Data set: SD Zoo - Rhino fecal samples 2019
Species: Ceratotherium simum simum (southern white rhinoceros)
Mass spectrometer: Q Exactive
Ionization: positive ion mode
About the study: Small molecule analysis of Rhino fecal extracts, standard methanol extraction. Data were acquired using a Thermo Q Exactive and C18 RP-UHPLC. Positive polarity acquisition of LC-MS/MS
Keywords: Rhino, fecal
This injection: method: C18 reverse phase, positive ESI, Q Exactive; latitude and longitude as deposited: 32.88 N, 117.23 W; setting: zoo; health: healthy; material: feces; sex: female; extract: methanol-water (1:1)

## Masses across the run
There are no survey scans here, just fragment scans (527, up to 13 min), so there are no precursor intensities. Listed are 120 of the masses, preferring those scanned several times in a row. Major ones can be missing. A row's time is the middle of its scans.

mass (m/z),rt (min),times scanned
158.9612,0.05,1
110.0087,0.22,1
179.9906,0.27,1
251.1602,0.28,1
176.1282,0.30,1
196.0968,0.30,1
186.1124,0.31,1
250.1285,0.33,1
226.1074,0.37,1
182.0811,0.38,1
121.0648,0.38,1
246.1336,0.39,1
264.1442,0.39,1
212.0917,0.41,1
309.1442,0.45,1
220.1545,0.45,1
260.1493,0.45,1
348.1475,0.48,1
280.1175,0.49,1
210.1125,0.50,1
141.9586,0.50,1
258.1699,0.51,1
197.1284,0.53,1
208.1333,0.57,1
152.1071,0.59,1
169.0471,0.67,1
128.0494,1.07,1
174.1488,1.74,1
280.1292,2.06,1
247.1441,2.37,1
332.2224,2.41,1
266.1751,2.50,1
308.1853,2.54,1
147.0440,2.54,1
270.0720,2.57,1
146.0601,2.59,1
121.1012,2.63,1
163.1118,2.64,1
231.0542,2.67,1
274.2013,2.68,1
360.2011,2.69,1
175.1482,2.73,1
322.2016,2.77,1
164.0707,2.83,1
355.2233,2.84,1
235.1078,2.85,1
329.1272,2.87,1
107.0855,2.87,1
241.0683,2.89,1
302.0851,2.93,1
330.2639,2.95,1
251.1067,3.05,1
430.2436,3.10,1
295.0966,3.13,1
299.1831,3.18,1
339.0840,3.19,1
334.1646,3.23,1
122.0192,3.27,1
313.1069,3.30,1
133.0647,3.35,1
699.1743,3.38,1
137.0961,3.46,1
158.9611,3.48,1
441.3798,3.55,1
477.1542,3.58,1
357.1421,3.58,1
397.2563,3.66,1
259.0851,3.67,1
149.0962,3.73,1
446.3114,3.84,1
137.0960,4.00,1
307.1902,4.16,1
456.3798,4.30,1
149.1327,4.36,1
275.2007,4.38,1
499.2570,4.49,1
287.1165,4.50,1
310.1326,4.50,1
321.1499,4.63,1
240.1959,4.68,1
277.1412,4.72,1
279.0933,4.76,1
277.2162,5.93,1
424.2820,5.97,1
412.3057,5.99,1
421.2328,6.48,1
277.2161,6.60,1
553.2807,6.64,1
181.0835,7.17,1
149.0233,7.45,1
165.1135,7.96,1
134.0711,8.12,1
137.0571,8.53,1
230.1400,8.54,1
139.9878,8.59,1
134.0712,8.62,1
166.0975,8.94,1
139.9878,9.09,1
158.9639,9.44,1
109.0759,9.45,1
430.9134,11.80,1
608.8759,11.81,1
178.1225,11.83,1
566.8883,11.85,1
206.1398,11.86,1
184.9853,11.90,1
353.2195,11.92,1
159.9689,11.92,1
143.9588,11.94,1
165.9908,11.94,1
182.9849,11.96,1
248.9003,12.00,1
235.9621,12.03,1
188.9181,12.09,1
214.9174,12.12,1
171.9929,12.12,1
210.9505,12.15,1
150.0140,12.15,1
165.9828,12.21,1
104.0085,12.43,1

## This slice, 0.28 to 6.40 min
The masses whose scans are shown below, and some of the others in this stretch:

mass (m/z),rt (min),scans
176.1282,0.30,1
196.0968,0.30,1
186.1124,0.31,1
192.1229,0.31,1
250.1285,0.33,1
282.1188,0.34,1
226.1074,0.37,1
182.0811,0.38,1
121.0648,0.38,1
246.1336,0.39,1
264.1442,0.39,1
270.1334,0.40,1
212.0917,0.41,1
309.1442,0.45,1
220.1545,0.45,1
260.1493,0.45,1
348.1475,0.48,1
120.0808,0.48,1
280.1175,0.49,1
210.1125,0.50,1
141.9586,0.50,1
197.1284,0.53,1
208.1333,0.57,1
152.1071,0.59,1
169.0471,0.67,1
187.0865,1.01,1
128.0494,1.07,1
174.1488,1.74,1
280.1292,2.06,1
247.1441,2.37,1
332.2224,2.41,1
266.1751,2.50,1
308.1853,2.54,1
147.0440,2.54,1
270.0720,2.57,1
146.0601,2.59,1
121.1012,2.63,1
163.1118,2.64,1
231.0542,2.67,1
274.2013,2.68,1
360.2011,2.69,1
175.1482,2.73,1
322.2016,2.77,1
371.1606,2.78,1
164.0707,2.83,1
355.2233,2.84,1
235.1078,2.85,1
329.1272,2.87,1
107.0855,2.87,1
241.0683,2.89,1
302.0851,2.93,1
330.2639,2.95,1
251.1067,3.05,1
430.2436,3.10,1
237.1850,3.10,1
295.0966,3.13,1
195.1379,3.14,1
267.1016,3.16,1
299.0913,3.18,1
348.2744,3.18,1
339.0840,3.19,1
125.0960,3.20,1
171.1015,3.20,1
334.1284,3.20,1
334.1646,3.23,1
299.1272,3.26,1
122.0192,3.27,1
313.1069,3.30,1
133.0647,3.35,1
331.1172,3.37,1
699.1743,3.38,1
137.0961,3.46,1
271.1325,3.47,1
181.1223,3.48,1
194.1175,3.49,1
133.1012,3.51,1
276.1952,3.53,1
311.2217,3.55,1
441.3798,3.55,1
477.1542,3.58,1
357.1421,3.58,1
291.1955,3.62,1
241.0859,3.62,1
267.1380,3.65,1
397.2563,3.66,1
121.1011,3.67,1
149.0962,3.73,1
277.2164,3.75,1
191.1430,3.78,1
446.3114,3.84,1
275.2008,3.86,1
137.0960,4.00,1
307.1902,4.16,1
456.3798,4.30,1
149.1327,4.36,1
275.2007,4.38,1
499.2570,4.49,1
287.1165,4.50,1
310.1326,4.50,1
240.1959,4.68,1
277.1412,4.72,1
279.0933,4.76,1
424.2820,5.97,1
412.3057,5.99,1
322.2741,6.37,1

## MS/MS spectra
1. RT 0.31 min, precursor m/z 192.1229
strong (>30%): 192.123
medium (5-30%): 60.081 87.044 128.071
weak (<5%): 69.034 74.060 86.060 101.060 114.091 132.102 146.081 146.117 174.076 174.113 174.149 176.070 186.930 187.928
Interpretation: The ion is C8H18NO4+.
Peaks:
m/z 192.123 C8H18NO4+ (precursor)
m/z 174.113 C8H16NO3+
m/z 146.117 C7H16NO2+
m/z 146.081 C6H12NO3+
m/z 132.102 C6H14NO2+
m/z 128.071 C6H10NO2+
m/z 114.091 C6H12NO+
m/z 101.060 C5H9O2+
m/z 87.044 C4H7O2+
m/z 86.060 C4H8NO+
m/z 74.060 C3H8NO+
m/z 69.034 C4H5O+
m/z 60.081 C3H10N+

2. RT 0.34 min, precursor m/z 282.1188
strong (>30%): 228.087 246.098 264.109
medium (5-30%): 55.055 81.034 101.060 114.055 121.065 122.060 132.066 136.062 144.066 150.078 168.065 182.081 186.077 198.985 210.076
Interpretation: Ion C10H20NO8+, likely [M+H]+ of C10H19NO8; structure open.
Peaks:
m/z 246.098 C10H16NO6+
m/z 228.087 C10H14NO5+
m/z 210.076 C10H12NO4+
m/z 186.077 C8H12NO4+
m/z 182.081 C9H12NO3+
m/z 168.065 C8H10NO3+
m/z 144.066 C6H10NO3+
m/z 132.066 C5H10NO3+
m/z 122.060 C7H8NO+
m/z 121.065 C8H9O+
m/z 114.055 C5H8NO2+
m/z 101.060 C5H9O2+
m/z 81.034 C5H5O+
m/z 55.055 C4H7+

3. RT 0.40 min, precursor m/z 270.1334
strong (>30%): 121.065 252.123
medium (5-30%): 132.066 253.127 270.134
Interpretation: Ion C13H20NO5+, likely [M+H]+ of C13H19NO5; structure open.
Peaks:
m/z 270.134 C13H20NO5+ (precursor)
m/z 252.123 C13H18NO4+
m/z 132.066 C5H10NO3+
m/z 121.065 C8H9O+

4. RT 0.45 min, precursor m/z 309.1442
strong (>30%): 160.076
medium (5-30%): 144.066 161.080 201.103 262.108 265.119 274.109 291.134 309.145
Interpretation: Ion C15H21N2O5+, likely [M+H]+ of C15H20N2O5; structure open.
Peaks:
m/z 309.145 C15H21N2O5+ (precursor)
m/z 291.134 C15H19N2O4+
m/z 262.108 C14H16NO4+
m/z 201.103 C12H13N2O+
m/z 160.076 C10H10NO+
m/z 144.066 C6H10NO3+

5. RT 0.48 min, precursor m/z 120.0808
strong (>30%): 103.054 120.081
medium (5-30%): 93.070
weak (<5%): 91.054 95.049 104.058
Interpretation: The ion is C8H10N+. Possibly formed in the source.
Peaks:
m/z 120.081 C8H10N+ (precursor)
m/z 103.054 C8H7+
m/z 93.070 C7H9+
m/z 91.054 C7H7+

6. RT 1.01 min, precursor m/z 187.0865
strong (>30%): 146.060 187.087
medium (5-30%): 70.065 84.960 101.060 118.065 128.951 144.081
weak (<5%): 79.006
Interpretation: The ion is C11H11N2O+.
Peaks:
m/z 187.087 C11H11N2O+ (precursor)
m/z 146.060 C9H8NO+
m/z 144.081 C10H10N+
m/z 118.065 C8H8N+
m/z 79.006 C4HNO+•

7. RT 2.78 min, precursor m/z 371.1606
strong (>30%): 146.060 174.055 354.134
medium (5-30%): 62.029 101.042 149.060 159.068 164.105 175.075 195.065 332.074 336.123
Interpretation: The ion is C20H23N2O5+.
Peaks:
m/z 354.134 C20H20NO5+
m/z 336.123 C20H18NO4+
m/z 195.065 C10H11O4+
m/z 175.075 C11H11O2+
m/z 174.055 C10H8NO2+
m/z 159.068 C10H9NO+•
m/z 149.060 C9H9O2+
m/z 146.060 C9H8NO+

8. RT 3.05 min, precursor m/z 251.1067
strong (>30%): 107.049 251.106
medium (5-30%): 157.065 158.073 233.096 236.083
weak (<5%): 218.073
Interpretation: The ion is C17H15O2+.
Peaks:
m/z 251.106 C17H15O2+ (precursor)
m/z 233.096 C17H13O+
m/z 157.065 C11H9O+
m/z 107.049 C7H7O+

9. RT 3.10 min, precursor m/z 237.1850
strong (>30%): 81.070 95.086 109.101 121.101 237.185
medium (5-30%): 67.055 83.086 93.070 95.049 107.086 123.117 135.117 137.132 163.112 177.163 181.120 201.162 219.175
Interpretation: The ion is C15H25O2+.
Peaks:
m/z 237.185 C15H25O2+ (precursor)
m/z 219.175 C15H23O+
m/z 177.163 C13H21+
m/z 163.112 C11H15O+
m/z 137.132 C10H17+
m/z 135.117 C10H15+
m/z 123.117 C9H15+
m/z 121.101 C9H13+
m/z 109.101 C8H13+
m/z 107.086 C8H11+
m/z 95.086 C7H11+
m/z 95.049 C6H7O+
m/z 93.070 C7H9+
m/z 83.086 C6H11+
m/z 81.070 C6H9+
m/z 67.055 C5H7+

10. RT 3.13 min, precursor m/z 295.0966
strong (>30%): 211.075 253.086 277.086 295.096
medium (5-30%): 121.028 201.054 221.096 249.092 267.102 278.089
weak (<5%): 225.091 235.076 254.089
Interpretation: The ion is C18H15O4+.
Peaks:
m/z 295.096 C18H15O4+ (precursor)
m/z 277.086 C18H13O3+
m/z 267.102 C17H15O3+
m/z 253.086 C16H13O3+
m/z 249.092 C17H13O2+
m/z 235.076 C16H11O2+
m/z 225.091 C15H13O2+
m/z 221.096 C16H13O+
m/z 211.075 C14H11O2+
m/z 201.054 C12H9O3+
m/z 121.028 C7H5O2+

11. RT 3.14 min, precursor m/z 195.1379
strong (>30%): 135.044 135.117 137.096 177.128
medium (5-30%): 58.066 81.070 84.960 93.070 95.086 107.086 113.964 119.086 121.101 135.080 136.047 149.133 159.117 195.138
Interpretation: The ion is C12H19O2+.
Peaks:
m/z 195.138 C12H19O2+ (precursor)
m/z 177.128 C12H17O+
m/z 159.117 C12H15+
m/z 149.133 C11H17+
m/z 137.096 C9H13O+
m/z 135.117 C10H15+
m/z 135.080 C9H11O+
m/z 121.101 C9H13+
m/z 119.086 C9H11+
m/z 107.086 C8H11+
m/z 95.086 C7H11+
m/z 93.070 C7H9+
m/z 81.070 C6H9+

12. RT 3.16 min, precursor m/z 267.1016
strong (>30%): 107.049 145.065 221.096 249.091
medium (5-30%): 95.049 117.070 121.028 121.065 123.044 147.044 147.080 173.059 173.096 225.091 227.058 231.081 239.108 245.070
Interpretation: The ion is C17H15O3+.
Peaks:
m/z 249.091 C17H13O2+
m/z 239.108 C16H15O2+
m/z 231.081 C17H11O+
m/z 225.091 C15H13O2+
m/z 221.096 C16H13O+
m/z 147.080 C10H11O+
m/z 147.044 C9H7O2+
m/z 145.065 C10H9O+
m/z 123.044 C7H7O2+
m/z 121.065 C8H9O+
m/z 121.028 C7H5O2+
m/z 117.070 C9H9+
m/z 107.049 C7H7O+
m/z 95.049 C6H7O+

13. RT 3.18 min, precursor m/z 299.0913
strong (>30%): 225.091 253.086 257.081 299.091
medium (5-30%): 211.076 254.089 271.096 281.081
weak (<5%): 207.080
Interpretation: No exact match. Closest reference: Isoxepac, O=C(O)Cc1ccc2c(c1)C(=O)c1ccccc1CO2 ([M+H]+ 269.0808), shifted by +30.0106 (+CH2O). So [M+H]+ of C17H14O5. The link is tentative.
Peaks:
m/z 299.091 C17H15O5+ (precursor)
m/z 257.081 C15H13O4+
m/z 253.086 C16H13O3+
m/z 225.091 C15H13O2+
m/z 211.076 C14H11O2+
m/z 207.080 C15H11O+

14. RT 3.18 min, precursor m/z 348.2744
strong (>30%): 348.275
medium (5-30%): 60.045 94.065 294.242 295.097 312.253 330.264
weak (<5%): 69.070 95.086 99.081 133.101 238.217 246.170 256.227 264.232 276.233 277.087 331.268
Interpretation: Ion C18H38NO5+, likely [M+H]+ of C18H37NO5; structure open.
Peaks:
m/z 348.275 C18H38NO5+ (precursor)
m/z 330.264 C18H36NO4+
m/z 312.253 C18H34NO3+
m/z 294.242 C18H32NO2+
m/z 276.233 C18H30NO+
m/z 264.232 C17H30NO+
m/z 256.227 C15H30NO2+
m/z 246.170 C12H24NO4+
m/z 238.217 C15H28NO+
m/z 133.101 C10H13+
m/z 99.081 C6H11O+
m/z 95.086 C7H11+
m/z 94.065 C6H8N+
m/z 69.070 C5H9+
m/z 60.045 C2H6NO+
Possible structures for C18H37NO5 [M+H]+ (probability):
OCCCCCCCCCCCCC(O)C1NC(CO)C(O)C1O 0.18
Broussonetine M, OCCCC(O)CCCCCCCCCC1NC(CO)C(O)C1O 0.13
OCCCCC(O)CCCCCCCCC1NC(CO)C(O)C1O 0.08
none of these 0.61

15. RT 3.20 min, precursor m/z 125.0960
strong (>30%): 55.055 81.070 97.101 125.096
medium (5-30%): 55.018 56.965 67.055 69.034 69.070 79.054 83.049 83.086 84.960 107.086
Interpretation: The ion is C8H13O+.
Peaks:
m/z 125.096 C8H13O+ (precursor)
m/z 107.086 C8H11+
m/z 97.101 C7H13+
m/z 83.086 C6H11+
m/z 83.049 C5H7O+
m/z 81.070 C6H9+
m/z 79.054 C6H7+
m/z 69.070 C5H9+
m/z 69.034 C4H5O+
m/z 67.055 C5H7+
m/z 55.055 C4H7+
m/z 55.018 C3H3O+

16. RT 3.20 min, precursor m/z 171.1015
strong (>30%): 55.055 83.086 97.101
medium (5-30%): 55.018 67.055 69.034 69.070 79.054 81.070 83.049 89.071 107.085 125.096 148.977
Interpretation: The ion is C9H15O3+.
Peaks:
m/z 125.096 C8H13O+
m/z 107.085 C8H11+
m/z 97.101 C7H13+
m/z 83.086 C6H11+
m/z 83.049 C5H7O+
m/z 81.070 C6H9+
m/z 79.054 C6H7+
m/z 69.070 C5H9+
m/z 69.034 C4H5O+
m/z 67.055 C5H7+
m/z 55.055 C4H7+
m/z 55.018 C3H3O+

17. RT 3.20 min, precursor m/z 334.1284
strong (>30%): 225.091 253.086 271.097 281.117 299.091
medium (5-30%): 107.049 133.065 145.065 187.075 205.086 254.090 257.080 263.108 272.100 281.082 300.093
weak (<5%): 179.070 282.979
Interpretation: The ion is C17H20NO6+.
Peaks:
m/z 299.091 C17H15O5+
m/z 271.097 C16H15O4+
m/z 257.080 C15H13O4+
m/z 253.086 C16H13O3+
m/z 225.091 C15H13O2+
m/z 205.086 C12H13O3+
m/z 187.075 C12H11O2+
m/z 179.070 C10H11O3+
m/z 145.065 C10H9O+
m/z 133.065 C9H9O+
m/z 107.049 C7H7O+

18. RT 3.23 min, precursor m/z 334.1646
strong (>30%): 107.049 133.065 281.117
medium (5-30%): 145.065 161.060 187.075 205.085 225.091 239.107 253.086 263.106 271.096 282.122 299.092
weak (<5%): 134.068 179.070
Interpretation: Ion C18H24NO5+, likely [M+NH4]+ of C18H20O5; structure open.
Peaks:
m/z 281.117 C18H17O3+
m/z 271.096 C16H15O4+
m/z 263.106 C18H15O2+
m/z 253.086 C16H13O3+
m/z 239.107 C16H15O2+
m/z 225.091 C15H13O2+
m/z 205.085 C12H13O3+
m/z 187.075 C12H11O2+
m/z 179.070 C10H11O3+
m/z 161.060 C10H9O2+
m/z 145.065 C10H9O+
m/z 133.065 C9H9O+
m/z 107.049 C7H7O+

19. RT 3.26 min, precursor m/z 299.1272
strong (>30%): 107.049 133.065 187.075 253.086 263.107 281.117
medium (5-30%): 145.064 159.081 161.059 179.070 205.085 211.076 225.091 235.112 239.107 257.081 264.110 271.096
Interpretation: Appears at about the same time as scan 18, and together they fit one molecule, C18H20O5, as [M+NH4]+ there and [M+H-H2O]+ here. From this scan alone: Formula C18H18O4, ion [M+H]+. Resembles Enterolactone (c1cc(O)cc(CC2C(=O)OCC2Cc2cccc(O)c2)c1) but not peak for peak; possibly an isomer.
Peaks:
m/z 281.117 C18H17O3+
m/z 263.107 C18H15O2+
m/z 239.107 C16H15O2+
m/z 235.112 C17H15O+
m/z 205.085 C12H13O3+
m/z 187.075 C12H11O2+
m/z 179.070 C10H11O3+
m/z 161.059 C10H9O2+
m/z 159.081 C11H11O+
m/z 145.064 C10H9O+
m/z 133.065 C9H9O+
m/z 107.049 C7H7O+

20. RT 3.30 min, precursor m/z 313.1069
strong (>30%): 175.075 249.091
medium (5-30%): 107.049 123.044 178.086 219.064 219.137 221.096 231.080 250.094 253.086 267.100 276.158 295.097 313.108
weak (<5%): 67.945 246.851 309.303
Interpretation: Ion C18H17O5+, likely [M+H]+ of C18H16O5; structure open.
Peaks:
m/z 313.108 C18H17O5+ (precursor)
m/z 295.097 C18H15O4+
m/z 253.086 C16H13O3+
m/z 249.091 C17H13O2+
m/z 231.080 C17H11O+
m/z 221.096 C16H13O+
m/z 219.064 C12H11O4+
m/z 175.075 C11H11O2+
m/z 123.044 C7H7O2+
m/z 107.049 C7H7O+

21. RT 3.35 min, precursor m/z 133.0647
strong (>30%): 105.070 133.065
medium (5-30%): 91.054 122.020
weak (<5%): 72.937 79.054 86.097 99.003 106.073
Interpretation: The ion is C9H9O+.
Peaks:
m/z 133.065 C9H9O+ (precursor)
m/z 105.070 C8H9+
m/z 91.054 C7H7+
m/z 79.054 C6H7+

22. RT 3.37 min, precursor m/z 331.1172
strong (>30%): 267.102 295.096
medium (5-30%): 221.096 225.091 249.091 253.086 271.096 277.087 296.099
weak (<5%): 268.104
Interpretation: Ion C18H19O6+, likely [M+H]+ of C18H18O6; structure open.
Peaks:
m/z 295.096 C18H15O4+
m/z 277.087 C18H13O3+
m/z 271.096 C16H15O4+
m/z 267.102 C17H15O3+
m/z 253.086 C16H13O3+
m/z 249.091 C17H13O2+
m/z 225.091 C15H13O2+
m/z 221.096 C16H13O+
Possible structures for C18H18O6 [M+H]+ (probability):
O=C(O)CCc1ccc(O)c(-c2cc(CCC(=O)O)ccc2O)c1 0.26
O=C(O)CCc1ccc(Oc2cc(CCC(=O)O)ccc2O)cc1 0.08
none of these 0.66

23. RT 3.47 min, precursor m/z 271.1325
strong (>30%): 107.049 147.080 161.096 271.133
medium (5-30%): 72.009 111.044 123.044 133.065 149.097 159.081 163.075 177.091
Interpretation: The ion is C17H19O3+.
Peaks:
m/z 271.133 C17H19O3+ (precursor)
m/z 177.091 C11H13O2+
m/z 163.075 C10H11O2+
m/z 161.096 C11H13O+
m/z 159.081 C11H11O+
m/z 149.097 C10H13O+
m/z 147.080 C10H11O+
m/z 133.065 C9H9O+
m/z 123.044 C7H7O2+
m/z 111.044 C6H7O2+
m/z 107.049 C7H7O+

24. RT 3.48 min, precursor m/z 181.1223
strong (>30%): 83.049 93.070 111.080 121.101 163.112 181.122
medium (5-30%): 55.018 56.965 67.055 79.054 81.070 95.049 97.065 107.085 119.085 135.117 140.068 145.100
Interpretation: The ion is C11H17O2+.
Peaks:
m/z 181.122 C11H17O2+ (precursor)
m/z 163.112 C11H15O+
m/z 145.100 C11H13+
m/z 135.117 C10H15+
m/z 121.101 C9H13+
m/z 119.085 C9H11+
m/z 111.080 C7H11O+
m/z 107.085 C8H11+
m/z 97.065 C6H9O+
m/z 95.049 C6H7O+
m/z 93.070 C7H9+
m/z 83.049 C5H7O+
m/z 81.070 C6H9+
m/z 79.054 C6H7+
m/z 67.055 C5H7+
m/z 55.018 C3H3O+

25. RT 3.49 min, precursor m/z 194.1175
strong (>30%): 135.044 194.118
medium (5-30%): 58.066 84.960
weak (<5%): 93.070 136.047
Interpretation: The ion is C11H16NO2+.
Peaks:
m/z 194.118 C11H16NO2+ (precursor)
m/z 135.044 C8H7O2+
m/z 93.070 C7H9+
m/z 58.066 C3H8N+

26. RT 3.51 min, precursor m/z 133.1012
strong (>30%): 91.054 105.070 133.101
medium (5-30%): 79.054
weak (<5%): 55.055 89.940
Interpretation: The ion is C10H13+.
Peaks:
m/z 133.101 C10H13+ (precursor)
m/z 105.070 C8H9+
m/z 91.054 C7H7+
m/z 79.054 C6H7+
m/z 55.055 C4H7+

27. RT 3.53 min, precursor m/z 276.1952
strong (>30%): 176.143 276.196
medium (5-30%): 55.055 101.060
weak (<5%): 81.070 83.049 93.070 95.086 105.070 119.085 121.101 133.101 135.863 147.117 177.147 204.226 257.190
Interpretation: The ion is C17H26NO2+.
Peaks:
m/z 276.196 C17H26NO2+ (precursor)
m/z 176.143 C12H18N+
m/z 147.117 C11H15+
m/z 133.101 C10H13+
m/z 121.101 C9H13+
m/z 119.085 C9H11+
m/z 105.070 C8H9+
m/z 101.060 C5H9O2+
m/z 95.086 C7H11+
m/z 93.070 C7H9+
m/z 83.049 C5H7O+
m/z 81.070 C6H9+
m/z 55.055 C4H7+

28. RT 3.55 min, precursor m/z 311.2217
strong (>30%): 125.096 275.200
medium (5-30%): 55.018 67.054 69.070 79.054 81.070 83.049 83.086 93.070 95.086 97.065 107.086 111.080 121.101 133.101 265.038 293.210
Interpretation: The ion is C18H31O4+.
Peaks:
m/z 275.200 C18H27O2+
m/z 133.101 C10H13+
m/z 125.096 C8H13O+
m/z 121.101 C9H13+
m/z 111.080 C7H11O+
m/z 107.086 C8H11+
m/z 97.065 C6H9O+
m/z 95.086 C7H11+
m/z 93.070 C7H9+
m/z 83.086 C6H11+
m/z 83.049 C5H7O+
m/z 81.070 C6H9+
m/z 79.054 C6H7+
m/z 69.070 C5H9+
m/z 67.054 C5H7+
m/z 55.018 C3H3O+

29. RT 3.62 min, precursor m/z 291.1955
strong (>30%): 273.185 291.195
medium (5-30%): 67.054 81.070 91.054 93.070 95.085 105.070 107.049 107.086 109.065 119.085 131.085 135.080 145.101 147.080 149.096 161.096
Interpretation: Level 3: related to FA 18:4;O, with -H2 (-2.0157 Da). Formula C18H26O3, [M+H]+. Probably two fewer hydrogens (one more ring or double bond); the site is not known. The formula is firmer than the structure.
Peaks:
m/z 291.195 C18H27O3+ (precursor)
m/z 273.185 C18H25O2+
m/z 161.096 C11H13O+
m/z 149.096 C10H13O+
m/z 147.080 C10H11O+
m/z 145.101 C11H13+
m/z 135.080 C9H11O+
m/z 131.085 C10H11+
m/z 119.085 C9H11+
m/z 109.065 C7H9O+
m/z 107.086 C8H11+
m/z 107.049 C7H7O+
m/z 105.070 C8H9+
m/z 95.085 C7H11+
m/z 93.070 C7H9+
m/z 91.054 C7H7+
m/z 81.070 C6H9+
m/z 67.054 C5H7+

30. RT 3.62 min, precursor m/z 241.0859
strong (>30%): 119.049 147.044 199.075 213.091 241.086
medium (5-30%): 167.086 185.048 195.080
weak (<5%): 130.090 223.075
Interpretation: Ion C15H13O3+, likely [M+H]+ of C15H12O3; structure open.
Peaks:
m/z 241.086 C15H13O3+ (precursor)
m/z 223.075 C15H11O2+
m/z 213.091 C14H13O2+
m/z 199.075 C13H11O2+
m/z 195.080 C14H11O+
m/z 167.086 C13H11+
m/z 147.044 C9H7O2+
m/z 119.049 C8H7O+
Possible structures for C15H12O3 [M+H]+ (probability):
2,3-bis(4-hydroxyphenyl)prop-2-enal, O=CC(=Cc1ccc(O)cc1)c1ccc(O)cc1 0.06
3,3-bis(4-hydroxyphenyl)prop-2-enal, O=CC=C(c1ccc(O)cc1)c1ccc(O)cc1 0.03
3-(4-hydroxyphenyl)-1H-isochromen-7-ol, Oc1ccc(C2=Cc3ccc(O)cc3CO2)cc1 0.03
none of these 0.88

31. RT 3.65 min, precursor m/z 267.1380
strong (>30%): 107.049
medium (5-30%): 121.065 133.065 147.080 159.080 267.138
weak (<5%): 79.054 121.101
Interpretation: The ion is C18H19O2+.
Peaks:
m/z 267.138 C18H19O2+ (precursor)
m/z 159.080 C11H11O+
m/z 147.080 C10H11O+
m/z 133.065 C9H9O+
m/z 121.101 C9H13+
m/z 121.065 C8H9O+
m/z 107.049 C7H7O+
m/z 79.054 C6H7+

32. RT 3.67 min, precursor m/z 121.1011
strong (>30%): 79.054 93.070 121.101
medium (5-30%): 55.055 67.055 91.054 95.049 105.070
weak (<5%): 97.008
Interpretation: The ion is C9H13+.
Peaks:
m/z 121.101 C9H13+ (precursor)
m/z 105.070 C8H9+
m/z 93.070 C7H9+
m/z 91.054 C7H7+
m/z 79.054 C6H7+
m/z 67.055 C5H7+
m/z 55.055 C4H7+

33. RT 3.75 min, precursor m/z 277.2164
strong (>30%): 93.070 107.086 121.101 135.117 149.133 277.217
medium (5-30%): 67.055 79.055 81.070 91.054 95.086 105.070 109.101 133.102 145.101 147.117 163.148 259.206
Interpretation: The ion is C18H29O2+.
Peaks:
m/z 277.217 C18H29O2+ (precursor)
m/z 259.206 C18H27O+
m/z 163.148 C12H19+
m/z 149.133 C11H17+
m/z 147.117 C11H15+
m/z 145.101 C11H13+
m/z 135.117 C10H15+
m/z 133.102 C10H13+
m/z 121.101 C9H13+
m/z 109.101 C8H13+
m/z 107.086 C8H11+
m/z 105.070 C8H9+
m/z 95.086 C7H11+
m/z 93.070 C7H9+
m/z 91.054 C7H7+
m/z 81.070 C6H9+
m/z 79.055 C6H7+
m/z 67.055 C5H7+

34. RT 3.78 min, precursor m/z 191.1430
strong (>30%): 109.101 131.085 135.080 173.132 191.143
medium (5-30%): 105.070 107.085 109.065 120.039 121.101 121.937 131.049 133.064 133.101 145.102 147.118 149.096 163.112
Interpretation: The ion is C13H19O+.
Peaks:
m/z 191.143 C13H19O+ (precursor)
m/z 173.132 C13H17+
m/z 163.112 C11H15O+
m/z 149.096 C10H13O+
m/z 147.118 C11H15+
m/z 145.102 C11H13+
m/z 135.080 C9H11O+
m/z 133.101 C10H13+
m/z 133.064 C9H9O+
m/z 131.085 C10H11+
m/z 121.101 C9H13+
m/z 109.101 C8H13+
m/z 109.065 C7H9O+
m/z 107.085 C8H11+
m/z 105.070 C8H9+
Possible structures for C13H18O [M+H]+ (probability):
4-(2,6,6-trimethylcyclohex-2-en-1-ylidene)but-3-en-2-one, CC(=O)C=C=C1C(C)=CCCC1(C)C 0.23
4-(6,6-dimethyl-2-bicyclo[3.1.1]hept-2-enyl)but-3-en-2-one, CC(=O)C=CC1=CCC2CC1C2(C)C 0.08
none of these 0.69

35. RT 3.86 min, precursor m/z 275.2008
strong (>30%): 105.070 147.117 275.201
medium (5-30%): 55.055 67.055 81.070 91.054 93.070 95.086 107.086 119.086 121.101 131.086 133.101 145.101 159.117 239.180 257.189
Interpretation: The ion is C18H27O2+.
Peaks:
m/z 275.201 C18H27O2+ (precursor)
m/z 257.189 C18H25O+
m/z 239.180 C18H23+
m/z 159.117 C12H15+
m/z 147.117 C11H15+
m/z 145.101 C11H13+
m/z 133.101 C10H13+
m/z 131.086 C10H11+
m/z 121.101 C9H13+
m/z 119.086 C9H11+
m/z 107.086 C8H11+
m/z 105.070 C8H9+
m/z 95.086 C7H11+
m/z 93.070 C7H9+
m/z 91.054 C7H7+
m/z 81.070 C6H9+
m/z 67.055 C5H7+
m/z 55.055 C4H7+

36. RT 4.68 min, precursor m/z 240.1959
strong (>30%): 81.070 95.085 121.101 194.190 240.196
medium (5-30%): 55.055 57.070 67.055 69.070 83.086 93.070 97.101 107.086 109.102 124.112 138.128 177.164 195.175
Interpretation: The ion is C14H26NO2+.
Peaks:
m/z 240.196 C14H26NO2+ (precursor)
m/z 195.175 C13H23O+
m/z 194.190 C13H24N+
m/z 177.164 C13H21+
m/z 138.128 C9H16N+
m/z 124.112 C8H14N+
m/z 121.101 C9H13+
m/z 109.102 C8H13+
m/z 107.086 C8H11+
m/z 97.101 C7H13+
m/z 95.085 C7H11+
m/z 93.070 C7H9+
m/z 83.086 C6H11+
m/z 81.070 C6H9+
m/z 69.070 C5H9+
m/z 67.055 C5H7+
m/z 57.070 C4H9+
m/z 55.055 C4H7+
Possible structures (probability):
14-amino-14-oxotetradecanoic acid, NC(=O)CCCCCCCCCCCCC(=O)O as [M+H-H2O]+ (in silico) 0.11
azacyclopentadecane-2,15-dione, O=C1CCCCCCCCCCCCC(=O)N1 as [M+H]+ 0.09
13-cyanotridecanoic acid, N#CCCCCCCCCCCCCC(=O)O as [M+H]+ 0.05
none of these 0.75

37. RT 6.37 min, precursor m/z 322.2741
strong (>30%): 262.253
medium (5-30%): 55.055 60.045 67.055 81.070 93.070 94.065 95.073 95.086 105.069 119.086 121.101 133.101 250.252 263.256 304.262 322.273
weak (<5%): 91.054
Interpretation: The ion is C20H36NO2+.
Peaks:
m/z 322.273 C20H36NO2+ (precursor)
m/z 262.253 C18H32N+
m/z 250.252 C17H32N+
m/z 133.101 C10H13+
m/z 121.101 C9H13+
m/z 119.086 C9H11+
m/z 105.069 C8H9+
m/z 95.086 C7H11+
m/z 94.065 C6H8N+
m/z 93.070 C7H9+
m/z 91.054 C7H7+
m/z 81.070 C6H9+
m/z 67.055 C5H7+
m/z 60.045 C2H6NO+
m/z 55.055 C4H7+

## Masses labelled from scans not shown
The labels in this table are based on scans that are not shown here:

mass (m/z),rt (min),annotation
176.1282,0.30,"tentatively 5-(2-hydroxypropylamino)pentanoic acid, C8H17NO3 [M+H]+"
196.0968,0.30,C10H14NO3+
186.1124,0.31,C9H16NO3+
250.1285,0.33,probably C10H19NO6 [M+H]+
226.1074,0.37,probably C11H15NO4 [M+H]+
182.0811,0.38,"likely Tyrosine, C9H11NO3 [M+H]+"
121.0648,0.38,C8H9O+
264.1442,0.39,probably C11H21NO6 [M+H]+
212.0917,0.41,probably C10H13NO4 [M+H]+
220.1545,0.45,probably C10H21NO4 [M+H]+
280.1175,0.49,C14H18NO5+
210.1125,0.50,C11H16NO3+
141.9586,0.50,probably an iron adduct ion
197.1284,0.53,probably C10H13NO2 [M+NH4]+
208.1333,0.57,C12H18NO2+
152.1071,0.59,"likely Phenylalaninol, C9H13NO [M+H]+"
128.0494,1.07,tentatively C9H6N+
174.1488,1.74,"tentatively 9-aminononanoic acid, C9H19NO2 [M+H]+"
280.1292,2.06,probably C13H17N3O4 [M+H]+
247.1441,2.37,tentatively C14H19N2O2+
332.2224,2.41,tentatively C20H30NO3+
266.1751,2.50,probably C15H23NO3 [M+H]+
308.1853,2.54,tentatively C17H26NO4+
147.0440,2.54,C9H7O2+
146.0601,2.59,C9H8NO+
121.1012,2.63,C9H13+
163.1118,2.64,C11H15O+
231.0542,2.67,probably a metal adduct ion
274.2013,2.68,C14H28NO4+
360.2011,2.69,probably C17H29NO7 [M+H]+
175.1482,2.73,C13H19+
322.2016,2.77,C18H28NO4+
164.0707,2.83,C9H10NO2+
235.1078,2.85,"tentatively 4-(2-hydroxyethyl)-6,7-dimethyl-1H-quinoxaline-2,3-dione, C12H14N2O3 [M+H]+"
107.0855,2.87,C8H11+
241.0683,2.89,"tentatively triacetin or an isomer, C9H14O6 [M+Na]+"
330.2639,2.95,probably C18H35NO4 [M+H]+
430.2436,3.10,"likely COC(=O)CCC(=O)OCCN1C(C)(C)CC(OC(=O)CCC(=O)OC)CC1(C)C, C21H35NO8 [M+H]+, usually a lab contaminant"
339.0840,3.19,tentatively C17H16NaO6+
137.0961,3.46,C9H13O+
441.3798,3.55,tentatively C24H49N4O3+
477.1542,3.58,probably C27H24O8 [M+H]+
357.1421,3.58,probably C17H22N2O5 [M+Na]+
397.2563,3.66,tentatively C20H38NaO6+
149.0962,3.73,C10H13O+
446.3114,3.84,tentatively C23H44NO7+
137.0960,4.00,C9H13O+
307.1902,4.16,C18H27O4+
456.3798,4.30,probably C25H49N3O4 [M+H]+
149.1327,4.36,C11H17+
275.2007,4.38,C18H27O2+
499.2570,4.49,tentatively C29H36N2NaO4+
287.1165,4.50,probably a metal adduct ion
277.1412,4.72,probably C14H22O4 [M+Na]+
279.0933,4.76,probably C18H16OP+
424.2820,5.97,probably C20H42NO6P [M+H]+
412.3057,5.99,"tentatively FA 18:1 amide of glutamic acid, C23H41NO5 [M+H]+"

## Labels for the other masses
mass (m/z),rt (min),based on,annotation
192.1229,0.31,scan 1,C8H18NO4+
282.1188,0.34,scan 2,probably C10H19NO8 [M+H]+
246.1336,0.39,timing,probably [M+H-H2O]+ of the molecule that gives 264.1442 (C11H21NO6)
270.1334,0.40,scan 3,probably C13H19NO5 [M+H]+
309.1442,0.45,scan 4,probably C15H20N2O5 [M+H]+
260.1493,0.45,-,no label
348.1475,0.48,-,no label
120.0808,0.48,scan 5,C8H10N+
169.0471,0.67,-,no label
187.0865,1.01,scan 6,C11H11N2O+
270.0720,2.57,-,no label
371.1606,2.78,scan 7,C20H23N2O5+
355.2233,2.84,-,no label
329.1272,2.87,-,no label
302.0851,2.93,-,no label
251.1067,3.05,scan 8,C17H15O2+
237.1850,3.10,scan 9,C15H25O2+
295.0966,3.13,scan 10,C18H15O4+
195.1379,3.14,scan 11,C12H19O2+
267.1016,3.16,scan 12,C17H15O3+
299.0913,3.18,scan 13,probably C17H14O5 [M+H]+
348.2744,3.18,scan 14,probably C18H37NO5 [M+H]+
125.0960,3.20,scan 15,C8H13O+
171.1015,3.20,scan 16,C9H15O3+
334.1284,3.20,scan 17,C17H20NO6+
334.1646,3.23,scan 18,probably C18H20O5 [M+NH4]+
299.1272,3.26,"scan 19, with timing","tentatively Enterolactone or an isomer, C18H18O4 [M+H]+, though it may just be [M+H-H2O]+ of the molecule that gives 334.1646 (C18H20O5)"
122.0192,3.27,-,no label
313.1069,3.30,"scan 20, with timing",probably [M+H-H2O]+ of the molecule that gives 331.1172 (C18H18O6)
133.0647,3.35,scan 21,C9H9O+
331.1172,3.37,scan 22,probably C18H18O6 [M+H]+
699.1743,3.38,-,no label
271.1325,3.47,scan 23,C17H19O3+
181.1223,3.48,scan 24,C11H17O2+
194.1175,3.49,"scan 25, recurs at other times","C11H16NO2+ (perhaps background, or a peak's tail)"
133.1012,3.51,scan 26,C10H13+
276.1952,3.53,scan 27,C17H26NO2+
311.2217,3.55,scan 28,C18H31O4+
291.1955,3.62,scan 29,probably C18H26O3 [M+H]+
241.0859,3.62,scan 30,probably C15H12O3 [M+H]+
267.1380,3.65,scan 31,C18H19O2+
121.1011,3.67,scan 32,C9H13+
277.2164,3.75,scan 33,C18H29O2+
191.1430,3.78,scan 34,C13H19O+
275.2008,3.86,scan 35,C18H27O2+
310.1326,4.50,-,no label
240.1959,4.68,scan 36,C14H26NO2+
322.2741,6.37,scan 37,C20H36NO2+

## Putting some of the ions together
- At 0.39 min, 2 masses probably come from one molecule, C11H21NO6: 264.1442 [M+H]+ and 246.1336 [M+H-H2O]+.
- At 3.37 min, 2 masses probably come from one molecule, C18H18O6: 331.1172 [M+H]+ and 313.1069 [M+H-H2O]+.